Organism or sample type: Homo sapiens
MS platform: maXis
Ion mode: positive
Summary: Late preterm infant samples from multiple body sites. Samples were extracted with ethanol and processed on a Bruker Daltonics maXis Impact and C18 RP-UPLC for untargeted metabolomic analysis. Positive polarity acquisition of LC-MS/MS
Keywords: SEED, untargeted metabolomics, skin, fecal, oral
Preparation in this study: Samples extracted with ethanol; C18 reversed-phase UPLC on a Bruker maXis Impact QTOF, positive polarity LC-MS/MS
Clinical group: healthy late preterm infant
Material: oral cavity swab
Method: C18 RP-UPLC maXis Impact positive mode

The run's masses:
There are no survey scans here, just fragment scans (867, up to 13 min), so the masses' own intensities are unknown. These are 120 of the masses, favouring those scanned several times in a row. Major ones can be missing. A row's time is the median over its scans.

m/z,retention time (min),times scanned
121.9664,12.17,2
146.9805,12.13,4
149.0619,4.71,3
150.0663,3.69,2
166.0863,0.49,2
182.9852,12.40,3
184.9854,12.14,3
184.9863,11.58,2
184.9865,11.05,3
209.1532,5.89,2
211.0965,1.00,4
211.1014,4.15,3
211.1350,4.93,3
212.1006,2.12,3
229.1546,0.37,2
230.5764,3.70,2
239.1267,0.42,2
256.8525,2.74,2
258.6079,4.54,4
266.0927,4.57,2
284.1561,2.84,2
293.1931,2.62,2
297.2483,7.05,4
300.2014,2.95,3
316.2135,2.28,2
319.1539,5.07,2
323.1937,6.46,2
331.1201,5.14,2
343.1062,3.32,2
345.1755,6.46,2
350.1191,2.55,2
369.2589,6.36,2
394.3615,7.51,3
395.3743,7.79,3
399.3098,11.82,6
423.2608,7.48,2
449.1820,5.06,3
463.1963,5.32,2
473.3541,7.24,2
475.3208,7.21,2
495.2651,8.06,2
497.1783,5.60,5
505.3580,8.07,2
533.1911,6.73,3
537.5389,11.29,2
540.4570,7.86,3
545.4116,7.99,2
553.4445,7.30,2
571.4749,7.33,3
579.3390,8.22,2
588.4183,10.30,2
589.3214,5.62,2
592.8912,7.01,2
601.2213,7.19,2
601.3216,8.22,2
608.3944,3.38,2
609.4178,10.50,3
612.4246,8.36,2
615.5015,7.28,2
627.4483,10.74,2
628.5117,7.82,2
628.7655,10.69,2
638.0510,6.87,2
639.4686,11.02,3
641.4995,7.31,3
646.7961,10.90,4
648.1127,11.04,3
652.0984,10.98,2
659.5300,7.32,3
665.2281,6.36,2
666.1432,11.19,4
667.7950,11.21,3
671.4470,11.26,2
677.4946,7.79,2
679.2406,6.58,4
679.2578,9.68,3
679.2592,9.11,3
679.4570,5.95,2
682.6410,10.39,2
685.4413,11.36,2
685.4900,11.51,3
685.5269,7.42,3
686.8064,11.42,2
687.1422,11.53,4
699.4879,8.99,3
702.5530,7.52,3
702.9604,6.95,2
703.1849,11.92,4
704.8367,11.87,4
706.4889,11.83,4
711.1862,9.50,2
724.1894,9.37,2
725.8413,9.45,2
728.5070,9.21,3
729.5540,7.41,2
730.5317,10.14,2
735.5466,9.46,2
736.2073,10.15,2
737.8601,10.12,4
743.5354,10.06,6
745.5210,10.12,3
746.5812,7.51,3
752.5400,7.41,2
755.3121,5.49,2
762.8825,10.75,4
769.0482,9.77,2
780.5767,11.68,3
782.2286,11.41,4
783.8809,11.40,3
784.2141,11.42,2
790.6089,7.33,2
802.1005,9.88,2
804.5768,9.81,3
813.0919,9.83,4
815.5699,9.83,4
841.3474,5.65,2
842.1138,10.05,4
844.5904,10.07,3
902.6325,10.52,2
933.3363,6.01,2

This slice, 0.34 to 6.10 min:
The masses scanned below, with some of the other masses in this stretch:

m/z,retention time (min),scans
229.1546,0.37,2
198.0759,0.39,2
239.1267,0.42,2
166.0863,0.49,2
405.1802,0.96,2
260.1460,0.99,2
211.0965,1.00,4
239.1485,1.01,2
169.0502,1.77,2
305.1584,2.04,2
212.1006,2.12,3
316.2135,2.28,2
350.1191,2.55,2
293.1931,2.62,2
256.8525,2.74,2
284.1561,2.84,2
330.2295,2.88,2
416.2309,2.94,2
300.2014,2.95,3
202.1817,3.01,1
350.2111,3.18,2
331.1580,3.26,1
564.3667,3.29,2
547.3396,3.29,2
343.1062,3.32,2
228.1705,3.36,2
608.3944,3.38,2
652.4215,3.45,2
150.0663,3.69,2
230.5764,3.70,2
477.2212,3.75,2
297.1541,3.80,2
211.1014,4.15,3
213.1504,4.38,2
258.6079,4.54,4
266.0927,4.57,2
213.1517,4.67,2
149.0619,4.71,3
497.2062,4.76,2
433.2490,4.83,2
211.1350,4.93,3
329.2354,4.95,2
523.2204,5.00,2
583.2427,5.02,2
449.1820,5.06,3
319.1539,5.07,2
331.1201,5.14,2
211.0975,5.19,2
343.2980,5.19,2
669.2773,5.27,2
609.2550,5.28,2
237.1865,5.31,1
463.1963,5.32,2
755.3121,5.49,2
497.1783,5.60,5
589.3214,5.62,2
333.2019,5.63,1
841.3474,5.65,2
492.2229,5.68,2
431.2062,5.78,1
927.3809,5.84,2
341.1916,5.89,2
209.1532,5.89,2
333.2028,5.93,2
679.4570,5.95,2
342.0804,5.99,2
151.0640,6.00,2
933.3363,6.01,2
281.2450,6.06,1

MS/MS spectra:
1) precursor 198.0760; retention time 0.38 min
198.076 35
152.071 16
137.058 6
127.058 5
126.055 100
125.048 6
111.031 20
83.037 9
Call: Tentative composition C9H12NO4+. Estimated probability 0.62.
Peak assignments:
126.055 C6H8NO2+ loss of C3H4O2
137.058 C8H9O2+ loss of CH3NO2
152.071 C8H10NO2+ loss of CH2O2
198.076 precursor

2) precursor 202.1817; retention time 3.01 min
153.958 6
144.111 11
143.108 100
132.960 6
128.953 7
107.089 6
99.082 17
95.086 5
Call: C11H24NO2+; most likely C11H24NO2 as [M]+. No structure assigned. Estimated probability 0.90. Class: Organonitrogen compounds.
Chance of each structure for C11H24NO2 [M]+:
Hexanoylcholine, CCCCCC(=O)OCC[N+](C)(C)C 0.51
something else 0.49
Peak assignments:
95.086 C7H11+
99.082 C6H11O+
143.108 C8H15O2+ loss of C3H9N

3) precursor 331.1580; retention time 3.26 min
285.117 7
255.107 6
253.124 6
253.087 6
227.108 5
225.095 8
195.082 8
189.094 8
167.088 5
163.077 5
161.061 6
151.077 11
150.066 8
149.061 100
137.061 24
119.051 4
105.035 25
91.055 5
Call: C19H23O5+; most likely C19H22O5 as [M+H]+. No structure assigned. Estimated probability 0.94.
Peak assignments:
91.055 C7H7+
105.035 C7H5O+
119.051 C8H7O+
137.061 C8H9O2+
149.061 C9H9O2+
151.077 C9H11O2+
161.061 C10H9O2+
163.077 C10H11O2+
195.082 C14H11O+
227.108 C15H15O2+
253.087 C16H13O3+
253.124 C17H17O2+ loss of C2H6O3

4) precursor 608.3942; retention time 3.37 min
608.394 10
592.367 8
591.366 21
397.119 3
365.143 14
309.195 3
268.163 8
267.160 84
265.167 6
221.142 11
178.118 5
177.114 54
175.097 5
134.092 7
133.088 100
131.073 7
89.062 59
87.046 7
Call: Ion formula C26H58NO14+; adduct and structure open. Estimated probability 1.00. Class: Organooxygen compounds.
Peak assignments:
87.046 C4H7O2+
175.097 C8H15O4+
267.160 C15H23O4+
591.366 C26H55O14+ loss of NH3

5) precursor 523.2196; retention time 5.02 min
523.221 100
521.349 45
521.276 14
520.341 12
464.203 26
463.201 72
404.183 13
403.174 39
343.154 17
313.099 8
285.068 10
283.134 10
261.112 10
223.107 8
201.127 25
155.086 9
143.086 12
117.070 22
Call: Tentative composition C24H36NaO11+. A better scan would help confirm this. Estimated probability 0.79.
Peak assignments:
117.070 C9H9+
143.086 C11H11+
155.086 C12H11+
223.107 C14H16NaO+
343.154 C18H24NaO5+
463.201 C24H31O9+
523.221 precursor

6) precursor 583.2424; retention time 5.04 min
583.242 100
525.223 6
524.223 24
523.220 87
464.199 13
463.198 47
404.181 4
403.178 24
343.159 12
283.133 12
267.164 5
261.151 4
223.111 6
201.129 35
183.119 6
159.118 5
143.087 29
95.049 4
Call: Tentative composition C26H40NaO13+. A better scan would help confirm this. Estimated probability 0.74.
Peak assignments:
95.049 C6H7O+
143.087 C11H11+
159.118 C12H15+
183.119 C14H15+
201.129 C14H17O+
261.151 C16H21O3+
343.159 C13H27O10+
583.242 precursor

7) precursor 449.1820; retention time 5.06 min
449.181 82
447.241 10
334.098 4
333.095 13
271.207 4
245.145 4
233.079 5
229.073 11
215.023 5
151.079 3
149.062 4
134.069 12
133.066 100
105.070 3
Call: Tentative composition C21H30NaO9+. A better scan would help confirm this. Estimated probability 0.71.
Peak assignments:
133.066 C9H9O+
149.062 C9H9O2+
229.073 C10H13O6+
333.095 C15H18NaO7+
449.181 precursor

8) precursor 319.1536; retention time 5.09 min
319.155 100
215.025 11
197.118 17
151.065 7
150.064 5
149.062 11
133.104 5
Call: C16H24NaO5+; most likely C16H24O5 as [M+Na]+. No structure assigned.

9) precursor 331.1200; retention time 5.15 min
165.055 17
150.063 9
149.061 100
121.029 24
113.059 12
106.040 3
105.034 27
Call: C18H19O6+; most likely C18H18O6 as [M+H]+. No structure assigned. Estimated probability 0.91. Class: Benzene and substituted derivatives. A better scan would help confirm this.
Chance of each structure for C18H18O6 [M+H]+:
O=C(OCCOCCOC(=O)c1ccc(O)cc1)c1ccccc1 (in silico) 0.15
O=C(OCCOCCOC(=O)c1ccccc1O)c1ccccc1 (in silico) 0.06
something else 0.79
Peak assignments:
105.034 C7H5O+
113.059 C6H9O2+
121.029 C7H5O2+
149.061 C9H9O2+
165.055 C9H9O3+

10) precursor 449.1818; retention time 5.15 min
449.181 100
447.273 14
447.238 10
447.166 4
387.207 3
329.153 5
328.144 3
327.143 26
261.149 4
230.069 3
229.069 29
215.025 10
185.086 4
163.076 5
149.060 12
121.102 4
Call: Tentative composition C21H30NaO9+. A better scan would help confirm this. Estimated probability 0.78.
Peak assignments:
121.102 C9H13+
149.060 C9H9O2+
163.076 C10H11O2+
449.181 precursor

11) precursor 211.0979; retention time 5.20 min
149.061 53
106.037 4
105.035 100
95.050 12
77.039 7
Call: [M+H]+ of C11H14O4; a weak lead is 2-(2-Hydroxyethoxy)ethyl benzoate, O=C(OCCOCCO)c1ccccc1 or something close to it. Estimated probability 0.52. Class: Benzene and substituted derivatives.
Chance of each structure for C11H14O4 [M+H]+:
2-(2-Hydroxyethoxy)ethyl benzoate, O=C(OCCOCCO)c1ccccc1 0.41
something else 0.59
Peak assignments:
77.039 C6H5+
95.050 C6H7O+
105.035 C7H5O+
149.061 C9H9O2+ loss of C2H6O2

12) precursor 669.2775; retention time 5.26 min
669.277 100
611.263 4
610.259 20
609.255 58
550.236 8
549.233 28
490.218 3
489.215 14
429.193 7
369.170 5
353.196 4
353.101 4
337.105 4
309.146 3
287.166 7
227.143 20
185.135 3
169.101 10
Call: Tentative composition C30H46NaO15+. Estimated probability 0.69.
Peak assignments:
185.135 C14H17+
287.166 C18H23O3+
369.170 C20H26NaO5+
669.277 precursor

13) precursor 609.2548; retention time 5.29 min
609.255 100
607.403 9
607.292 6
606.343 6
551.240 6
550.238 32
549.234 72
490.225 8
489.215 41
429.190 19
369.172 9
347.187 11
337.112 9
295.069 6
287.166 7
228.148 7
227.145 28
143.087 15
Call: C28H42NaO13+; most likely C28H42O13 as [M+Na]+. No structure assigned. A better scan would help confirm this. Estimated probability 0.87.
Peak assignments:
143.087 C11H11+
227.145 C16H19O+
287.166 C18H23O3+
295.069 C10H15O10+
369.172 C20H26NaO5+
429.190 C22H30NaO7+
609.255 precursor

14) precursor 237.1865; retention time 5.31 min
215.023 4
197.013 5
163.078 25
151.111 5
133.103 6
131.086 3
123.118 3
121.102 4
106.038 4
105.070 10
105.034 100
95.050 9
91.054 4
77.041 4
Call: C15H25O2+; most likely C15H24O2 as [M+H]+. No structure assigned. Estimated probability 0.93.
Peak assignments:
91.054 C7H7+
95.050 C6H7O+
105.034 C7H5O+
105.070 C8H9+
133.103 C10H13+
151.111 C10H15O+ loss of C5H10O

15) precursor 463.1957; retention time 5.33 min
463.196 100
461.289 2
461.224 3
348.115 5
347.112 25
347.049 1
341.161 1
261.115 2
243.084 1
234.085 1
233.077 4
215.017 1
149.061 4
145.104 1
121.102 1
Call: C22H32NaO9+; most likely C22H32O9 as [M+Na]+. No structure assigned. Estimated probability 0.85.
Peak assignments:
121.102 C9H13+
149.061 C9H9O2+
233.077 C11H14NaO4+
261.115 C15H17O4+
347.112 C16H20NaO7+
463.196 precursor

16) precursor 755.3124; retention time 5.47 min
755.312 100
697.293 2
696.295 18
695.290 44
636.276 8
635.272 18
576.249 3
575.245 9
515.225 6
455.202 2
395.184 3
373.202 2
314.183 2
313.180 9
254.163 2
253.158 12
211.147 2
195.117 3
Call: Tentative composition C34H52NaO17+. Estimated probability 0.67.
Peak assignments:
455.202 C24H32NaO7+
515.225 C26H36NaO9+
575.245 C28H40NaO11+
695.290 C32H48NaO15+ loss of C2H4O2
755.312 precursor

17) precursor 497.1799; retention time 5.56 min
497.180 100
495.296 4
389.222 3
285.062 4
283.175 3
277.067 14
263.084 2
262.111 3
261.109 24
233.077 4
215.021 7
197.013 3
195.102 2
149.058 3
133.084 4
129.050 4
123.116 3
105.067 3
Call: C25H30NaO9+; most likely C25H30O9 as [M+Na]+. No structure assigned. Estimated probability 0.87. Class: Benzene and substituted derivatives. A better scan would help confirm this.
Peak assignments:
133.084 C6H13O3+
195.102 C11H15O3+
215.021 C8H7O7+
233.077 C11H14NaO4+
261.109 C13H18NaO4+
277.067 C12H14NaO6+
285.062 C12H13O8+
497.180 precursor

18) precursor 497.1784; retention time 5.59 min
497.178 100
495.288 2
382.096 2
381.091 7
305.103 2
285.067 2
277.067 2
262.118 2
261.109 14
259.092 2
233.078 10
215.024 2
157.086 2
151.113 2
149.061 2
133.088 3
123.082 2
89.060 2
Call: C25H30NaO9+; most likely C25H30O9 as [M+Na]+. No structure assigned. Estimated probability 0.89. Class: Benzene and substituted derivatives.
Peak assignments:
89.060 C4H9O2+
123.082 C8H11O+
133.088 C6H13O3+
149.061 C9H9O2+
151.113 C10H15O+
157.086 C8H13O3+
233.078 C11H14NaO4+
259.092 C13H16NaO4+
261.109 C13H18NaO4+
277.067 C12H14NaO6+
381.091 C19H18NaO7+
497.178 precursor

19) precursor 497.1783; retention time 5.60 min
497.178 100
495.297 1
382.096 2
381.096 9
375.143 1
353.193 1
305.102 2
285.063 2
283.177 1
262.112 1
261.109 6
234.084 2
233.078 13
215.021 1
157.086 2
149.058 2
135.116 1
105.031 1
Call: C25H30NaO9+; most likely C25H30O9 as [M+Na]+. No structure assigned. Estimated probability 0.89. Class: Benzene and substituted derivatives.
Peak assignments:
105.031 C5H6NaO+
149.058 C7H10NaO2+
157.086 C8H13O3+
215.021 C8H7O7+
233.078 C11H14NaO4+
261.109 C13H18NaO4+
285.063 C12H13O8+
381.096 C19H18NaO7+
497.178 precursor

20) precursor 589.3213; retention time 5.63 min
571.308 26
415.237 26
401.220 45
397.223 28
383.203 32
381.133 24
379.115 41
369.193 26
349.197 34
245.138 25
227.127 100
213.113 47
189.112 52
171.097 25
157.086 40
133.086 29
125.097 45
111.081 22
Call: Tentative composition C29H49O12+.
Peak assignments:
111.081 C7H11O+
125.097 C8H13O+
133.086 C6H13O3+
157.086 C8H13O3+
189.112 C9H17O4+
213.113 C11H17O4+
227.127 C12H19O4+
245.138 C12H21O5+
369.193 C19H29O7+
383.203 C20H31O7+
397.223 C21H33O7+
401.220 C20H33O8+
415.237 C21H35O8+
571.308 C29H47O11+ loss of H2O

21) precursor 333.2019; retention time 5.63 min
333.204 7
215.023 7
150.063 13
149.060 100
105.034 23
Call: Tentative composition C18H30NaO4+. This ion alone may not settle the call. Estimated probability 0.69.
Peak assignments:
105.034 C7H5O+
149.060 C9H9O2+
333.204 precursor

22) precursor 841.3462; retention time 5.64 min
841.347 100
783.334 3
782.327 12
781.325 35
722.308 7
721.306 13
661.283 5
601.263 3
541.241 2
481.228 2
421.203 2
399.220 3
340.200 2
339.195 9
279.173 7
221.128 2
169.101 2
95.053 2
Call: Mass differences fit C2H4O2 to 781.325, C6H12O6 to 661.283.

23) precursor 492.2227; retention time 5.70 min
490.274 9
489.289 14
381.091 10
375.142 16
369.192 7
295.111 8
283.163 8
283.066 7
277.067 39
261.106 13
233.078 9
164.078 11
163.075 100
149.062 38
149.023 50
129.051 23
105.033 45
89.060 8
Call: Elutes with scan 17, and the two masses fit one molecule, C25H30O9, as [M+Na]+ there and [M+NH4]+ here. That would make the ion C25H34NO9+.
Peak assignments:
89.060 C4H9O2+
105.033 C7H5O+
149.023 C8H5O3+
163.075 C10H11O2+
233.078 C13H13O4+
369.192 C19H29O7+
375.142 C20H23O7+

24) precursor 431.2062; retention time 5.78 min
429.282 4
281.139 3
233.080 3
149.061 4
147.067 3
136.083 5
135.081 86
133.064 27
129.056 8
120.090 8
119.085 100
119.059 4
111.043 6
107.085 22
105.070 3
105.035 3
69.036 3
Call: Tentative composition C24H31O7+. Estimated probability 0.58.
Peak assignments:
107.085 C8H11+
111.043 C6H7O2+
119.085 C9H11+
129.056 C6H9O3+
133.064 C9H9O+
135.081 C9H11O+

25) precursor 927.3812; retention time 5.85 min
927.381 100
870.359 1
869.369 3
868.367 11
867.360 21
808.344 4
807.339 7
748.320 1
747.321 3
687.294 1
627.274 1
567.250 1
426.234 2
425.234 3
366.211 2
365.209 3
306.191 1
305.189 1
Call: Mass differences fit C2H4O2 to 867.360, C6H12O6 to 747.321.

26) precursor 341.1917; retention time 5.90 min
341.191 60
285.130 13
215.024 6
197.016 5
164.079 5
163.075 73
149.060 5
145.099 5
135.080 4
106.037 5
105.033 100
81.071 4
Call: Mass differences fit C4H8 to 285.130. Candidate ion formulas, none certain: C13H29N2O8+, score 0.11.

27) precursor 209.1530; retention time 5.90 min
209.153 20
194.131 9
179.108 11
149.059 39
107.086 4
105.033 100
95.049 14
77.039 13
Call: C13H21O2+; most likely C13H20O2 as [M+H]+. No structure assigned. A better scan would help confirm this. Estimated probability 0.80.
Peak assignments:
77.039 C6H5+
95.049 C6H7O+
105.033 C7H5O+
179.108 C11H15O2+ loss of C2H6
209.153 precursor

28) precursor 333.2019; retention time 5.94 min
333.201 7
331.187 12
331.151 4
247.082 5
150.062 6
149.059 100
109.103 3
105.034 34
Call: Tentative composition C18H30NaO4+. This ion alone may not settle the call. Estimated probability 0.87.
Peak assignments:
105.034 C7H5O+
333.201 precursor

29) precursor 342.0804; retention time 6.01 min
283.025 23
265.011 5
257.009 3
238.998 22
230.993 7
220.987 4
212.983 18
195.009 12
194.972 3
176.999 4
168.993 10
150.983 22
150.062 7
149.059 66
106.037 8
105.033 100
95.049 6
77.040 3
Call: Probably not a sample metabolite as such: calcium adduct ion, CaC17H19N2OCl+. Estimated probability 0.55.

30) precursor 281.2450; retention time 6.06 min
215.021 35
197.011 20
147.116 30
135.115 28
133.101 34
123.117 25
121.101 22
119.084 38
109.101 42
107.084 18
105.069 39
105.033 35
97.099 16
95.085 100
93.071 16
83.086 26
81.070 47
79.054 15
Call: Tentative: FA 18:2 (C18H32O2, [M+H]+). Compound class: fatty acid.
Peak assignments:
79.054 C6H7+
81.070 C6H9+
83.086 C6H11+
93.071 C7H9+
95.085 C7H11+
105.069 C8H9+
107.084 C8H11+
109.101 C8H13+
119.084 C9H11+
121.101 C9H13+
123.117 C9H15+
133.101 C10H13+
135.115 C10H15+
147.116 C11H15+

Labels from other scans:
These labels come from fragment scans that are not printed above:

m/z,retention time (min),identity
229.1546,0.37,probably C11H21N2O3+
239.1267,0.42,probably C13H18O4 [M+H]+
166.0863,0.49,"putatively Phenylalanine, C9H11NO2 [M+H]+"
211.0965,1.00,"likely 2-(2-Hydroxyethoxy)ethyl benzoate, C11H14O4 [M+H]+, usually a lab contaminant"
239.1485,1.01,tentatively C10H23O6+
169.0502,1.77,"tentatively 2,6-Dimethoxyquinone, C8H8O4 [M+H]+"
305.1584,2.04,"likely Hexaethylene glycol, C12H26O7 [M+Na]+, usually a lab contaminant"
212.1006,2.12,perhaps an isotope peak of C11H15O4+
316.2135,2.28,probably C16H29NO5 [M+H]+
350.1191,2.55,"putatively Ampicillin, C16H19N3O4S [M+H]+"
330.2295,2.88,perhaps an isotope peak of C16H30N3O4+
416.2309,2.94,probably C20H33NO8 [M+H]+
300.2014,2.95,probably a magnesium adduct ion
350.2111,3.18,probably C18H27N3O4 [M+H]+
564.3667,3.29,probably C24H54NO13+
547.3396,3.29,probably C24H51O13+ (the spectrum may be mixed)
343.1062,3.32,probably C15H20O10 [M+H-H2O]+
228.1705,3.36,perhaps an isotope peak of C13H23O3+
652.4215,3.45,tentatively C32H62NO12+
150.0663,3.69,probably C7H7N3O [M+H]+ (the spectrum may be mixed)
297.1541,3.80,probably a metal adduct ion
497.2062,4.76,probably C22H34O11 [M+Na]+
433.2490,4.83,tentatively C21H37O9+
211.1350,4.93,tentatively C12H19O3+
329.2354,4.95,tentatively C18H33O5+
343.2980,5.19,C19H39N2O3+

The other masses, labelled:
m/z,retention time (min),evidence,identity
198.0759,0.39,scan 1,tentatively C9H12NO4+
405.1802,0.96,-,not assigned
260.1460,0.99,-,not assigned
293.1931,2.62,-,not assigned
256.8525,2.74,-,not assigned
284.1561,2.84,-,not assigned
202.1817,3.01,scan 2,probably C11H24NO2 [M]+
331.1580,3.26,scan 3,probably C19H22O5 [M+H]+
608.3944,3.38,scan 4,C26H58NO14+
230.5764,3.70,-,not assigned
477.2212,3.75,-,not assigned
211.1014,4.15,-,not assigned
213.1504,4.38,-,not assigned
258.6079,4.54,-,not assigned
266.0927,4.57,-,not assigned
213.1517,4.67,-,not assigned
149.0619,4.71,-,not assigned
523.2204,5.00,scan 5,tentatively C24H36NaO11+
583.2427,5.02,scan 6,tentatively C26H40NaO13+
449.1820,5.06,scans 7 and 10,tentatively C21H30NaO9+
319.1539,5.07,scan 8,probably C16H24O5 [M+Na]+
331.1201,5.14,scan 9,probably C18H18O6 [M+H]+
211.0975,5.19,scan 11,"tentatively 2-(2-Hydroxyethoxy)ethyl benzoate or an isomer, C11H14O4 [M+H]+, usually a lab contaminant"
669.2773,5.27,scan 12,tentatively C30H46NaO15+
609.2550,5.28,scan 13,probably C28H42O13 [M+Na]+
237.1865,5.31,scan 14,probably C15H24O2 [M+H]+
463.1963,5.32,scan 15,probably C22H32O9 [M+Na]+
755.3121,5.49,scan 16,tentatively C34H52NaO17+
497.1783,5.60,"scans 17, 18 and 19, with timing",probably [M+Na]+ of the molecule that gives 492.2229 (C25H30O9)
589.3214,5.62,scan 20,tentatively C29H49O12+
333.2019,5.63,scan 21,tentatively C18H30NaO4+
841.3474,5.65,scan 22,not assigned
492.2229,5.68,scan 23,probably C25H30O9 [M+NH4]+
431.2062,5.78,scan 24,tentatively C24H31O7+
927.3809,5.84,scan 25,not assigned
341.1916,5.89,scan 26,not assigned
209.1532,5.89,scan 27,probably C13H20O2 [M+H]+
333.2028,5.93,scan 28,tentatively C18H30NaO4+
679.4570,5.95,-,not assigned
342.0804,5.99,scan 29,probably a calcium adduct ion
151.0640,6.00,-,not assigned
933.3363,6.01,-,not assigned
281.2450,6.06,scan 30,"tentatively FA 18:2 or an isomer, C18H32O2 [M+H]+"

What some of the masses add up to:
- At 5.68 min, 2 masses probably come from one molecule, C25H30O9: 492.2229 [M+NH4]+ and 497.1783 [M+Na]+.